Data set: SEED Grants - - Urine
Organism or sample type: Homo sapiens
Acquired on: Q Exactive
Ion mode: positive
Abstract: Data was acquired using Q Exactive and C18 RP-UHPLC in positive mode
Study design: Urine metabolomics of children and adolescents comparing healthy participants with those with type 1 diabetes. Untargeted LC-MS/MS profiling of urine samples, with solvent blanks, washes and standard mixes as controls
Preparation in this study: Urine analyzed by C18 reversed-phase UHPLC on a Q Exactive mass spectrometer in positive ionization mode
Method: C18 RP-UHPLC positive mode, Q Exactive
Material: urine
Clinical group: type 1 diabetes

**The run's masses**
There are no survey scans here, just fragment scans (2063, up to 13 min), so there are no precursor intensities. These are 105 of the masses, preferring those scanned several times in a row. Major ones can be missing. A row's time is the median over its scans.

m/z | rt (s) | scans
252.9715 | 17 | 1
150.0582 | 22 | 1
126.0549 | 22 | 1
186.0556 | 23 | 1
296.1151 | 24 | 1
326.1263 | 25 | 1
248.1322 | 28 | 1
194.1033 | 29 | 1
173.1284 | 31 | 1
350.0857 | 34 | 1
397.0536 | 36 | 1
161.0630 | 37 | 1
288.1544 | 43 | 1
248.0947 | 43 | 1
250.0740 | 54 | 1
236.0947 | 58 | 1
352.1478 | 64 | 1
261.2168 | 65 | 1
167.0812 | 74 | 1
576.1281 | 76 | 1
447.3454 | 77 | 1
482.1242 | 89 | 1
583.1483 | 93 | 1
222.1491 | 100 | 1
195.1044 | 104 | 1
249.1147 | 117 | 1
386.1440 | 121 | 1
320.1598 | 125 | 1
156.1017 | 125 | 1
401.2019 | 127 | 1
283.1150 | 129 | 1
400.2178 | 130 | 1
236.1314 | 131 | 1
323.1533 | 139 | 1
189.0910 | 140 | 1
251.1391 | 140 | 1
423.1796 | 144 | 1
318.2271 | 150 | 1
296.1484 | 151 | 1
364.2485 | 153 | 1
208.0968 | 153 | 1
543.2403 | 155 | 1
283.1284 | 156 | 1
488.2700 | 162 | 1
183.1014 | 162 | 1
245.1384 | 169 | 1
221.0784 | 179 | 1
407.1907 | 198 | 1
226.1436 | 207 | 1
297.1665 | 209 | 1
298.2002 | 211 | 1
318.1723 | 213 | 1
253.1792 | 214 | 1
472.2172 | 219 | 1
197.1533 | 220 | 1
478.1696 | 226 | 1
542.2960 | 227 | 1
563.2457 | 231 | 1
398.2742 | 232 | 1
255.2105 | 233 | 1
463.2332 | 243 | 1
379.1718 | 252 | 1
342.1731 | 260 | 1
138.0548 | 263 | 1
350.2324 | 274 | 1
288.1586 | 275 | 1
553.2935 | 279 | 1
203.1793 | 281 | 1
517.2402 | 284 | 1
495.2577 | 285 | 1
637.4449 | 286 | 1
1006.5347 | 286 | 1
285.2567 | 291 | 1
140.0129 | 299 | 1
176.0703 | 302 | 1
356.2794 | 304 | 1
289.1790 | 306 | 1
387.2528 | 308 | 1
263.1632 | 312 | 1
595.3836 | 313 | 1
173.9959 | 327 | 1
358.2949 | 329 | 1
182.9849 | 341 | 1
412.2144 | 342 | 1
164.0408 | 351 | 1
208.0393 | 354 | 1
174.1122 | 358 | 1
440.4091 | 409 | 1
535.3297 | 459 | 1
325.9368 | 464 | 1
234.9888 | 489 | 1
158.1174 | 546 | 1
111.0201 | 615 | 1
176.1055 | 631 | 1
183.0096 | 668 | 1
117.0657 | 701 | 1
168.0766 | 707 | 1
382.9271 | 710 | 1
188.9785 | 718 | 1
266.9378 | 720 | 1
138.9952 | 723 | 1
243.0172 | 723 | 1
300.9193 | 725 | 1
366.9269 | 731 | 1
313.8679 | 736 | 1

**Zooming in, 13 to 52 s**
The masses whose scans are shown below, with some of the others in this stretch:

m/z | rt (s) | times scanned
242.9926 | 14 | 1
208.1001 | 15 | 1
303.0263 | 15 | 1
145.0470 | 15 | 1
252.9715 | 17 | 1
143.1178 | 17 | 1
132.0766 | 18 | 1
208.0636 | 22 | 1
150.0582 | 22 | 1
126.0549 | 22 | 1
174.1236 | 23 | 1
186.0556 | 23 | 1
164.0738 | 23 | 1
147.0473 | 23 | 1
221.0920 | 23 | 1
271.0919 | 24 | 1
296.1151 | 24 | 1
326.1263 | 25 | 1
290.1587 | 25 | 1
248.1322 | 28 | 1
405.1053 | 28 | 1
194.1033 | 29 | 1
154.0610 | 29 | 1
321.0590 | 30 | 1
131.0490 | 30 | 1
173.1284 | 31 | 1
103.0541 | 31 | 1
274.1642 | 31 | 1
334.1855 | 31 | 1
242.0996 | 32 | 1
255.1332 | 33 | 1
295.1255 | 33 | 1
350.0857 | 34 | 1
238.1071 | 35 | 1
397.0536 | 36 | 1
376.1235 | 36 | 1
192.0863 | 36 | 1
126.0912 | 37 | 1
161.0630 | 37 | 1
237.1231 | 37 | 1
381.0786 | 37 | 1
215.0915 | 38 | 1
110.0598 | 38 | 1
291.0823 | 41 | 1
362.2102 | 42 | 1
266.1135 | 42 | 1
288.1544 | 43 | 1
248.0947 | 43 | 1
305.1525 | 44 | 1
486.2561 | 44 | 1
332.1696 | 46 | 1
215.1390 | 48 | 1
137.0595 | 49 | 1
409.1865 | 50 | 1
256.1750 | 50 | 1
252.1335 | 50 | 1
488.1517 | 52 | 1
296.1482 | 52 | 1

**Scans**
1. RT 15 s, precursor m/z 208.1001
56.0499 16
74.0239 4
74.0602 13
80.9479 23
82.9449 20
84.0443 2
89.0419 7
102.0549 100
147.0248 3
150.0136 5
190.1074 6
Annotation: Ion C8H18NO3S+, likely [M+H]+ of C8H17NO3S; structure open. Confidence 0.80.
Ranked candidates for C8H17NO3S [M+H]+:
2-amino-4-butylsulfinylbutanoic acid, CCCCS(=O)CCC(N)C(=O)O (0.16)
not listed (0.84)
Fragment ions:
m/z 102.0549 C4H8NO2+ (loss of C4H10OS)
m/z 89.0419 C4H9S+ (loss of C4H9NO3)
m/z 74.0602 C3H8NO+ (loss of C5H10O2S)
m/z 74.0239 C2H4NO2+ (loss of C6H14OS)
m/z 56.0499 C3H6N+ (loss of C5H12O3S)

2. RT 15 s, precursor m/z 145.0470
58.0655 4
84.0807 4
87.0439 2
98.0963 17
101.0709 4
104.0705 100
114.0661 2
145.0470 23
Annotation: No annotation.

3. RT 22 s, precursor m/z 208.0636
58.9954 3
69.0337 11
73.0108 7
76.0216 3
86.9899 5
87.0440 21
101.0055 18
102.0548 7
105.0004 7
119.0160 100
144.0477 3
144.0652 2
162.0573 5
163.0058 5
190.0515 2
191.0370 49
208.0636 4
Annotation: Ion formula C7H14NO4S+; adduct and structure open. Confidence 1.00. Class: Carboxylic acids and derivatives.
Fragment ions:
m/z 208.0636 C7H14NO4S+ (precursor)
m/z 191.0370 C7H11O4S+ (loss of NH3)
m/z 163.0058 C5H7O4S+ (loss of C2H7N)
m/z 162.0573 C6H12NO2S+ (loss of CH2O2)
m/z 119.0160 C4H7O2S+ (loss of C3H7NO2)
m/z 105.0004 C3H5O2S+ (loss of C4H9NO2)
m/z 102.0548 C4H8NO2+ (loss of C3H6O2S)
m/z 101.0055 C4H5OS+ (loss of C3H9NO3)
m/z 87.0440 C4H7O2+ (loss of C3H7NO2S)
m/z 86.9899 C3H3OS+ (loss of C4H11NO3)
m/z 73.0108 C3H5S+ (loss of C4H9NO4)
m/z 69.0337 C4H5O+ (loss of C3H9NO3S)

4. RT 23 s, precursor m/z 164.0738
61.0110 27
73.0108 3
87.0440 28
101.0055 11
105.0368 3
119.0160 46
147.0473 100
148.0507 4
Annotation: Ion formula C6H14NO2S+; adduct and structure open. Confidence 1.00. Class: Carboxylic acids and derivatives.
Fragment ions:
m/z 147.0473 C6H11O2S+ (loss of NH3)
m/z 119.0160 C4H7O2S+ (loss of C2H7N)
m/z 101.0055 C4H5OS+
m/z 87.0440 C4H7O2+ (loss of C2H7NS)
m/z 61.0110 C2H5S+ (loss of C4H9NO2)

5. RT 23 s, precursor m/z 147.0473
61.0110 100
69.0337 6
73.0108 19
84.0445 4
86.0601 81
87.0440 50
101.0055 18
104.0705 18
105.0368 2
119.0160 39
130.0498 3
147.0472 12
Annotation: Ion formula C6H11O2S+; adduct and structure open. This ion alone may not settle the call. Confidence 0.98.
Fragment ions:
m/z 147.0472 C6H11O2S+ (precursor)
m/z 119.0160 C4H7O2S+ (loss of C2H4)
m/z 101.0055 C4H5OS+ (loss of C2H6O)
m/z 87.0440 C4H7O2+ (loss of C2H4S)
m/z 73.0108 C3H5S+ (loss of C3H6O2)
m/z 69.0337 C4H5O+ (loss of C2H6OS)
m/z 61.0110 C2H5S+ (loss of C4H6O2)

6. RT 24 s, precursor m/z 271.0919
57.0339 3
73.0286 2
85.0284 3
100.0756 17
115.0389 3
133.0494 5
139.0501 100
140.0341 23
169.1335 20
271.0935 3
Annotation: Ion C11H15N2O6+, likely [M+H]+ of C11H14N2O6; structure open. Confidence 0.84.
Ranked candidates for C11H14N2O6 [M+H]+:
1 Beta-ribofuranosylpyridin-4-one 3-carboxamide, NC(=O)c1cn(C2OC(CO)C(O)C2O)ccc1=O (0.14)
NC(=O)c1cccn(C2OC(CO)C(O)C2O)c1=O (0.06)
not listed (0.80)
Fragment ions:
m/z 271.0935 C11H15N2O6+ (precursor)
m/z 140.0341 C6H6NO3+ (loss of C5H9NO3)
m/z 139.0501 C6H7N2O2+ (loss of C5H8O4)
m/z 133.0494 C5H9O4+ (loss of C6H6N2O2)
m/z 100.0756 C5H10NO+ (loss of C6H5NO5)

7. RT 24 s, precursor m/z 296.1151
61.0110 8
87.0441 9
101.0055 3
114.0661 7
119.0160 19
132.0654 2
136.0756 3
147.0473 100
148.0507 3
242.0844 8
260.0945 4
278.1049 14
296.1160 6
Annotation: Losses from the precursor: H2O to 278.1049. Fragments with one fitting formula: 114.0661 C4H8N3O+, 87.0441 C4H7O2+. Formula candidates: C11H22NO6S+, score 0.23.

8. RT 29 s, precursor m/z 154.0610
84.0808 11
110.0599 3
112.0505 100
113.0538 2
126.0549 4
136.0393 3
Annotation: Ion C6H8N3O2+, likely [M+H]+ of C6H7N3O2; structure open. Confidence 0.95.
Ranked candidates for C6H7N3O2 [M+H]+:
N-(2-oxo-1H-pyrimidin-6-yl)acetamide, CC(=O)Nc1ccnc(=O)[nH]1 (0.48)
not listed (0.52)
Fragment ions:
m/z 112.0505 C4H6N3O+ (loss of C2H2O)

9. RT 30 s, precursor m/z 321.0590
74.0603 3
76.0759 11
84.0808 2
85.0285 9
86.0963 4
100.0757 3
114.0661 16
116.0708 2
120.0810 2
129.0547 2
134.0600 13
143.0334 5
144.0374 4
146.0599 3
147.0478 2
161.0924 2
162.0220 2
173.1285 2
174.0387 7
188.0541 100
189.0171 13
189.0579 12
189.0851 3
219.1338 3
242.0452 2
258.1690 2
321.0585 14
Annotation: Losses from the precursor: C5H8O4 to 189.0171. Fragments with one fitting formula: 114.0661 C4H8N3O+, 85.0285 C4H5O2+, 76.0759 C3H10NO+. Formula candidates: C9H14N4O7P+, score 0.34.

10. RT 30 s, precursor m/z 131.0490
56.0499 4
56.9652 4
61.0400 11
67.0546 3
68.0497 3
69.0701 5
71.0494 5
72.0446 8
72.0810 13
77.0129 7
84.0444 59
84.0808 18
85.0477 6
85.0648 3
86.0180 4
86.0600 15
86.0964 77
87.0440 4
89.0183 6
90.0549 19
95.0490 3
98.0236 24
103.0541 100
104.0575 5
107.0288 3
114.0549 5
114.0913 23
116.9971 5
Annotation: Losses from the precursor: CO to 103.0541. Fragments with one fitting formula: 103.0541 C8H7+, 84.0808 C5H10N+, 69.0701 C5H9+.

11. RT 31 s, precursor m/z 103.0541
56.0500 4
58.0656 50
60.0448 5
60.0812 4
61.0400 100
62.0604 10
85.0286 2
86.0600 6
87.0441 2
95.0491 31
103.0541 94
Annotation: Ion formula C8H7+; adduct and structure open. This ion alone may not settle the call. Some main peaks are unassigned, so the spectrum may be mixed.

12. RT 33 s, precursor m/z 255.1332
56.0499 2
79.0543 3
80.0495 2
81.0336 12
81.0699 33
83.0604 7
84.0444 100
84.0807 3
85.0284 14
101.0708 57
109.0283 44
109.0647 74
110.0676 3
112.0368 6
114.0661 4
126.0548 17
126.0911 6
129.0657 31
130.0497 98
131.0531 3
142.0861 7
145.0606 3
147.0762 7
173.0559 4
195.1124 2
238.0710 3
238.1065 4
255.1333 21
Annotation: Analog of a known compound (CCCC=CC(=O)NC(CCC(N)=O)C(=O)O); mass difference +12.0000, +C. Formula C12H18N2O4, [M+H]+. The formula is firmer than the structure.
Fragment ions:
m/z 255.1333 C12H19N2O4+ (precursor)
m/z 238.1065 C12H16NO4+ (loss of NH3)
m/z 147.0762 C5H11N2O3+ (loss of C7H8O)
m/z 130.0497 C5H8NO3+ (loss of C7H11NO)
m/z 129.0657 C5H9N2O2+ (loss of C7H10O2)
m/z 126.0911 C7H12NO+ (loss of C5H7NO3)
m/z 109.0647 C7H9O+ (loss of C5H10N2O3)
m/z 101.0708 C4H9N2O+ (loss of C8H10O3)
m/z 85.0284 C4H5O2+ (loss of C8H14N2O2)
m/z 84.0444 C4H6NO+ (loss of C8H13NO3)
m/z 83.0604 C4H7N2+ (loss of C8H12O4)
m/z 81.0699 C6H9+ (loss of C6H10N2O4)

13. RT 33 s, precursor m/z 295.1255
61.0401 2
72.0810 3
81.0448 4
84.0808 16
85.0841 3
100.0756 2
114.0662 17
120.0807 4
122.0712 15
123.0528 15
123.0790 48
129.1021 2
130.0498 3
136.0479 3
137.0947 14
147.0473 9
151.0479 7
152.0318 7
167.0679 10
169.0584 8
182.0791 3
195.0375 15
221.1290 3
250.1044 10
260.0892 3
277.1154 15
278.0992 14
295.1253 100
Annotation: Ion C12H20N2NaO5+, likely [M+Na]+ of C12H20N2O5; structure open. This scan alone may not settle the call. Confidence 0.80.
Fragment ions:
m/z 295.1253 C12H20N2NaO5+ (precursor)
m/z 278.0992 C12H17NNaO5+ (loss of NH3)
m/z 277.1154 C12H18N2NaO4+ (loss of H2O)
m/z 250.1044 C11H17NNaO4+ (loss of CH3NO)
m/z 221.1290 C12H17N2O2+
m/z 195.0375 C6H8N2NaO4+ (loss of C6H12O)
m/z 182.0791 C7H13NNaO3+ (loss of C5H7NO2)
m/z 169.0584 C5H10N2NaO3+ (loss of C7H10O2)
m/z 167.0679 C7H12NaO3+ (loss of C5H8N2O2)
m/z 152.0318 C5H7NNaO3+ (loss of C7H13NO2)
m/z 151.0479 C5H8N2NaO2+ (loss of C7H12O3)
m/z 130.0498 C5H8NO3+ (loss of C7H12NNaO2)
m/z 129.1021 C6H13N2O+ (loss of C6H7NaO4)
m/z 123.0528 C4H8N2NaO+ (loss of C8H12O4)
m/z 120.0807 C8H10N+ (loss of C4H10NNaO5)
m/z 100.0756 C5H10NO+ (loss of C7H10NNaO4)
m/z 84.0808 C5H10N+
m/z 81.0448 C4H5N2+
m/z 72.0810 C4H10N+

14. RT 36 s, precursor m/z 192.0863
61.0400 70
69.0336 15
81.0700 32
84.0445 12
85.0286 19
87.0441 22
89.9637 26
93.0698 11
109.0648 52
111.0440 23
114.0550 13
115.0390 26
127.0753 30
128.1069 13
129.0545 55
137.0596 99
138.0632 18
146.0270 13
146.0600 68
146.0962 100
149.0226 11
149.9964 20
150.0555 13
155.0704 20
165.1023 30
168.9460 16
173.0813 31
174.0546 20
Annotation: Best ion formula, uncertain: C8H16NO2S+. The selected precursor is its M+2 isotope peak.

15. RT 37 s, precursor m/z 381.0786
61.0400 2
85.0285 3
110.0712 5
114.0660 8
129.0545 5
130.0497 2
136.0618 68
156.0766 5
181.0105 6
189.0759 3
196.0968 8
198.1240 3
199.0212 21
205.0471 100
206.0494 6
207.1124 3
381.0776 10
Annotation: Ion C15H18NaO10+, likely [M+Na]+ of C15H18O10; structure open. Confidence 0.99.
Fragment ions:
m/z 381.0776 C15H18NaO10+ (precursor)
m/z 205.0471 C9H10NaO4+ (loss of C6H8O6)
m/z 199.0212 C6H8NaO6+ (loss of C9H10O4)
m/z 181.0105 C6H6NaO5+
m/z 129.0545 C6H9O3+

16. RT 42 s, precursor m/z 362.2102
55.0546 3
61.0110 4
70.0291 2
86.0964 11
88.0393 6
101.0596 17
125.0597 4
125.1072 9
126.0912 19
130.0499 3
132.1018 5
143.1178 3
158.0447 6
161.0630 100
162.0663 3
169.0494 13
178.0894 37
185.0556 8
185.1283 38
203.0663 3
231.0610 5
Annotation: Fragments with one fitting formula: 132.1018 C6H14NO2+, 126.0912 C7H12NO+, 125.1072 C7H13N2+, 101.0596 C5H9O2+, 88.0393 C3H6NO2+, 86.0964 C5H12N+. Formula candidates: C16H32N3O4S+, score 0.40.

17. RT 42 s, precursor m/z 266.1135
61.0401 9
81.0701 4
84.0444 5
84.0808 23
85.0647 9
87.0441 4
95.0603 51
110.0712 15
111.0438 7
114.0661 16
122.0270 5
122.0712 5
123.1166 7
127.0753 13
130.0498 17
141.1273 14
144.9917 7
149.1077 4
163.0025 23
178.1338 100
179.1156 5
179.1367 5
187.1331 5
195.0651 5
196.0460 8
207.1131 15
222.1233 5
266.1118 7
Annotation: Fragments with one fitting formula: 141.1273 C9H17O+, 130.0498 C5H8NO3+, 127.0753 C7H11O2+, 123.1166 C9H15+, 114.0661 C4H8N3O+, 110.0712 C5H8N3+, 95.0603 C5H7N2+, 85.0647 C5H9O+, 84.0808 C5H10N+. Formula candidates: C12H16N3O4+, score 0.41.

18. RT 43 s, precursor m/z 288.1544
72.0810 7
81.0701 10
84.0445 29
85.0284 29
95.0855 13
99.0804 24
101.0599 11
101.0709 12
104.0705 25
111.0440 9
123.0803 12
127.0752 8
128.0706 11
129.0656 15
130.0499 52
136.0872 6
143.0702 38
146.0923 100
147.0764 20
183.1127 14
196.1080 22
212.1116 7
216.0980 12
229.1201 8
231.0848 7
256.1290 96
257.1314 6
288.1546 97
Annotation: Best ion formula, uncertain: C12H22N3O5+. Confidence 0.65.
Fragment ions:
m/z 288.1546 C12H22N3O5+ (precursor)
m/z 256.1290 C11H18N3O4+ (loss of CH4O)
m/z 216.0980 C8H14N3O4+ (loss of C4H8O)
m/z 196.1080 C9H14N3O2+ (loss of C3H8O3)
m/z 183.1127 C9H15N2O2+ (loss of C3H7NO3)
m/z 147.0764 C5H11N2O3+ (loss of C7H11NO2)
m/z 146.0923 C5H12N3O2+ (loss of C7H10O3)
m/z 143.0702 C7H11O3+ (loss of C5H11N3O2)
m/z 136.0872 C7H10N3+ (loss of C5H12O5)
m/z 130.0499 C5H8NO3+ (loss of C7H14N2O2)
m/z 129.0656 C5H9N2O2+ (loss of C7H13NO3)
m/z 128.0706 C6H10NO2+ (loss of C6H12N2O3)
m/z 127.0752 C7H11O2+ (loss of C5H11N3O3)
m/z 123.0803 C8H11O+ (loss of C4H11N3O4)
m/z 111.0440 C6H7O2+ (loss of C6H15N3O3)
m/z 104.0705 C4H10NO2+ (loss of C8H12N2O3)
m/z 101.0709 C4H9N2O+ (loss of C8H13NO4)
m/z 101.0599 C5H9O2+ (loss of C7H13N3O3)
m/z 99.0804 C6H11O+ (loss of C6H11N3O4)
m/z 95.0855 C7H11+ (loss of C5H11N3O5)
m/z 85.0284 C4H5O2+
m/z 84.0445 C4H6NO+
m/z 81.0701 C6H9+
m/z 72.0810 C4H10N+

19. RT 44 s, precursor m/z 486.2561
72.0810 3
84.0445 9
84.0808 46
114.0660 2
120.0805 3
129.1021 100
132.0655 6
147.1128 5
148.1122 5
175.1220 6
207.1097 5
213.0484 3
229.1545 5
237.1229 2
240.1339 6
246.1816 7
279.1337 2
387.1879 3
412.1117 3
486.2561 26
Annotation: Ion formula C21H36N5O8+; adduct and structure open. Confidence 0.91.
Fragment ions:
m/z 486.2561 C21H36N5O8+ (precursor)
m/z 246.1816 C11H24N3O3+
m/z 240.1339 C11H18N3O3+
m/z 229.1545 C11H21N2O3+
m/z 175.1220 C11H15N2+
m/z 148.1122 C10H14N+
m/z 147.1128 C6H15N2O2+
m/z 132.0655 C5H10NO3+
m/z 129.1021 C6H13N2O+
m/z 84.0808 C5H10N+
m/z 84.0445 C4H6NO+

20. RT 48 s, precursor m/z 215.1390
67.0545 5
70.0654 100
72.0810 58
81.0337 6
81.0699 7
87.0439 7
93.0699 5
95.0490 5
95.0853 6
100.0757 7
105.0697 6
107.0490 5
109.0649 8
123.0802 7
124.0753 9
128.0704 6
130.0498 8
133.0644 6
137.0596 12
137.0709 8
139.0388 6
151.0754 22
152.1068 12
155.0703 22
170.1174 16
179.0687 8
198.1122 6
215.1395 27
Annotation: Ion C10H19N2O3+, likely [M+H]+ of C10H18N2O3; structure open. Confidence 0.96. Class: Carboxylic acids and derivatives.
Fragment ions:
m/z 215.1395 C10H19N2O3+ (precursor)
m/z 198.1122 C10H16NO3+ (loss of NH3)
m/z 170.1174 C9H16NO2+ (loss of CH3NO)
m/z 155.0703 C8H11O3+ (loss of C2H8N2)
m/z 152.1068 C9H14NO+ (loss of CH5NO2)
m/z 151.0754 C9H11O2+
m/z 137.0709 C7H9N2O+
m/z 137.0596 C8H9O2+
m/z 133.0644 C9H9O+
m/z 130.0498 C5H8NO3+ (loss of C5H11N)
m/z 128.0704 C6H10NO2+ (loss of C4H9NO)
m/z 124.0753 C7H10NO+ (loss of C3H9NO2)
m/z 123.0802 C8H11O+ (loss of C2H8N2O2)
m/z 109.0649 C7H9O+ (loss of C3H10N2O2)
m/z 107.0490 C7H7O+
m/z 105.0697 C8H9+
m/z 100.0757 C5H10NO+ (loss of C5H9NO2)
m/z 95.0853 C7H11+ (loss of C3H8N2O3)
m/z 95.0490 C6H7O+ (loss of C4H12N2O2)
m/z 93.0699 C7H9+ (loss of C3H10N2O3)
m/z 87.0439 C4H7O2+ (loss of C6H12N2O)
m/z 81.0699 C6H9+ (loss of C4H10N2O3)
m/z 81.0337 C5H5O+ (loss of C5H14N2O2)
m/z 72.0810 C4H10N+ (loss of C6H9NO3)
m/z 70.0654 C4H8N+ (loss of C6H11NO3)
m/z 67.0545 C5H7+ (loss of C5H12N2O3)

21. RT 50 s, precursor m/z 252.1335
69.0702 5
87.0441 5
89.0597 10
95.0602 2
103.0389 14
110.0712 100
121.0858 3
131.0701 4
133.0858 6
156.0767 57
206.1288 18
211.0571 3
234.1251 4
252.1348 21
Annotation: Ion C12H18N3O3+, likely [M+H]+ of C12H17N3O3; structure open. Confidence 0.98.
Ranked candidates for C12H17N3O3 [M+H]+:
CCCC=CC(=O)NC(Cc1cnc[nH]1)C(=O)O (in silico) (0.17)
not listed (0.83)
Fragment ions:
m/z 252.1348 C12H18N3O3+ (precursor)
m/z 206.1288 C11H16N3O+ (loss of CH2O2)
m/z 156.0767 C6H10N3O2+ (loss of C6H8O)
m/z 110.0712 C5H8N3+ (loss of C7H10O3)
m/z 103.0389 C4H7O3+ (loss of C8H11N3)
m/z 87.0441 C4H7O2+ (loss of C8H11N3O)
m/z 69.0702 C5H9+ (loss of C7H9N3O3)

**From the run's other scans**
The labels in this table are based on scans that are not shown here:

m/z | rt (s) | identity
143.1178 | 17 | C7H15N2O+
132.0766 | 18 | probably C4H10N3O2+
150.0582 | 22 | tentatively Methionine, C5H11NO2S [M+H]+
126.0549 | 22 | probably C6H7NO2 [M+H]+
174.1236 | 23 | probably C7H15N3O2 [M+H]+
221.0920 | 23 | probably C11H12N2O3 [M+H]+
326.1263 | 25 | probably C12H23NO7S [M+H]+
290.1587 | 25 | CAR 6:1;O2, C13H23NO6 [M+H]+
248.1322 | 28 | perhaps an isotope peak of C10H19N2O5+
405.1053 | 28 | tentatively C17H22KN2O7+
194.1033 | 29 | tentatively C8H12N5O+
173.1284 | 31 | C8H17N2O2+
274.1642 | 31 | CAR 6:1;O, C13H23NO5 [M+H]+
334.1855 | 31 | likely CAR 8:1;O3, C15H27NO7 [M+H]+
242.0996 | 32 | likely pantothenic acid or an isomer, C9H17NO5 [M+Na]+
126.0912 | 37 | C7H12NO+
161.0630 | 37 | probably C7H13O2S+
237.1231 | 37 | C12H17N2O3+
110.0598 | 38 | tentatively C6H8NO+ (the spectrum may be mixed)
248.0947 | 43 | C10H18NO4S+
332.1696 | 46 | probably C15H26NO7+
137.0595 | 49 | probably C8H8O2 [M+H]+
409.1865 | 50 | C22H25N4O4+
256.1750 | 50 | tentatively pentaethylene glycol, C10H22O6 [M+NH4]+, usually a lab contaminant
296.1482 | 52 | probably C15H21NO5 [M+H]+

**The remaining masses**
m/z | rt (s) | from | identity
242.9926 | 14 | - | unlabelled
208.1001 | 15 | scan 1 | probably C8H17NO3S [M+H]+
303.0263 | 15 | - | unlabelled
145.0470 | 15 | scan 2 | unlabelled
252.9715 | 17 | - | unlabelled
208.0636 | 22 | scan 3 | C7H14NO4S+
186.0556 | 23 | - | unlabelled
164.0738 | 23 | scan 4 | C6H14NO2S+
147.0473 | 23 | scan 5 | probably C6H11O2S+
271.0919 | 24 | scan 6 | probably C11H14N2O6 [M+H]+
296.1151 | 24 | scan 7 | unlabelled
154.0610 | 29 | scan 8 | probably C6H7N3O2 [M+H]+
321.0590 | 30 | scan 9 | unlabelled
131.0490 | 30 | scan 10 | unlabelled
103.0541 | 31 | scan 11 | probably C8H7+ (the spectrum may be mixed)
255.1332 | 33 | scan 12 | probably C12H18N2O4 [M+H]+
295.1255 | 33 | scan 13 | probably C12H20N2O5 [M+Na]+
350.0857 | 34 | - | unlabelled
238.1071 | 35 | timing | probably [M+H-NH3]+ of the molecule that gives 255.1332 (C12H18N2O4)
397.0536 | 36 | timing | probably [M+K]+ of the molecule that gives 381.0786 (C15H18O10)
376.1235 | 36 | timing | probably [M+NH4]+ of the molecule that gives 381.0786 (C15H18O10)
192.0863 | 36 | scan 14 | perhaps an isotope peak of C8H16NO2S+
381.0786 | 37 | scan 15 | probably C15H18O10 [M+Na]+
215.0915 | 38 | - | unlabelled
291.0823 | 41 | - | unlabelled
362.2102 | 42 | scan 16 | unlabelled
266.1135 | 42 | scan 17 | unlabelled
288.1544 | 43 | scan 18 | tentatively C12H22N3O5+
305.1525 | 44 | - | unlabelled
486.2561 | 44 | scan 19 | C21H36N5O8+
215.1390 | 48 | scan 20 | probably C10H18N2O3 [M+H]+
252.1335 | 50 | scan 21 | probably C12H17N3O3 [M+H]+
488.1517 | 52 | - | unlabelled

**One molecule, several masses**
- At 33 s, 2 masses probably come from one molecule, C12H18N2O4: 255.1332 [M+H]+ and 238.1071 [M+H-NH3]+.
- At 37 s, 3 masses probably come from one molecule, C15H18O10: 381.0786 [M+Na]+, 376.1235 [M+NH4]+ and 397.0536 [M+K]+.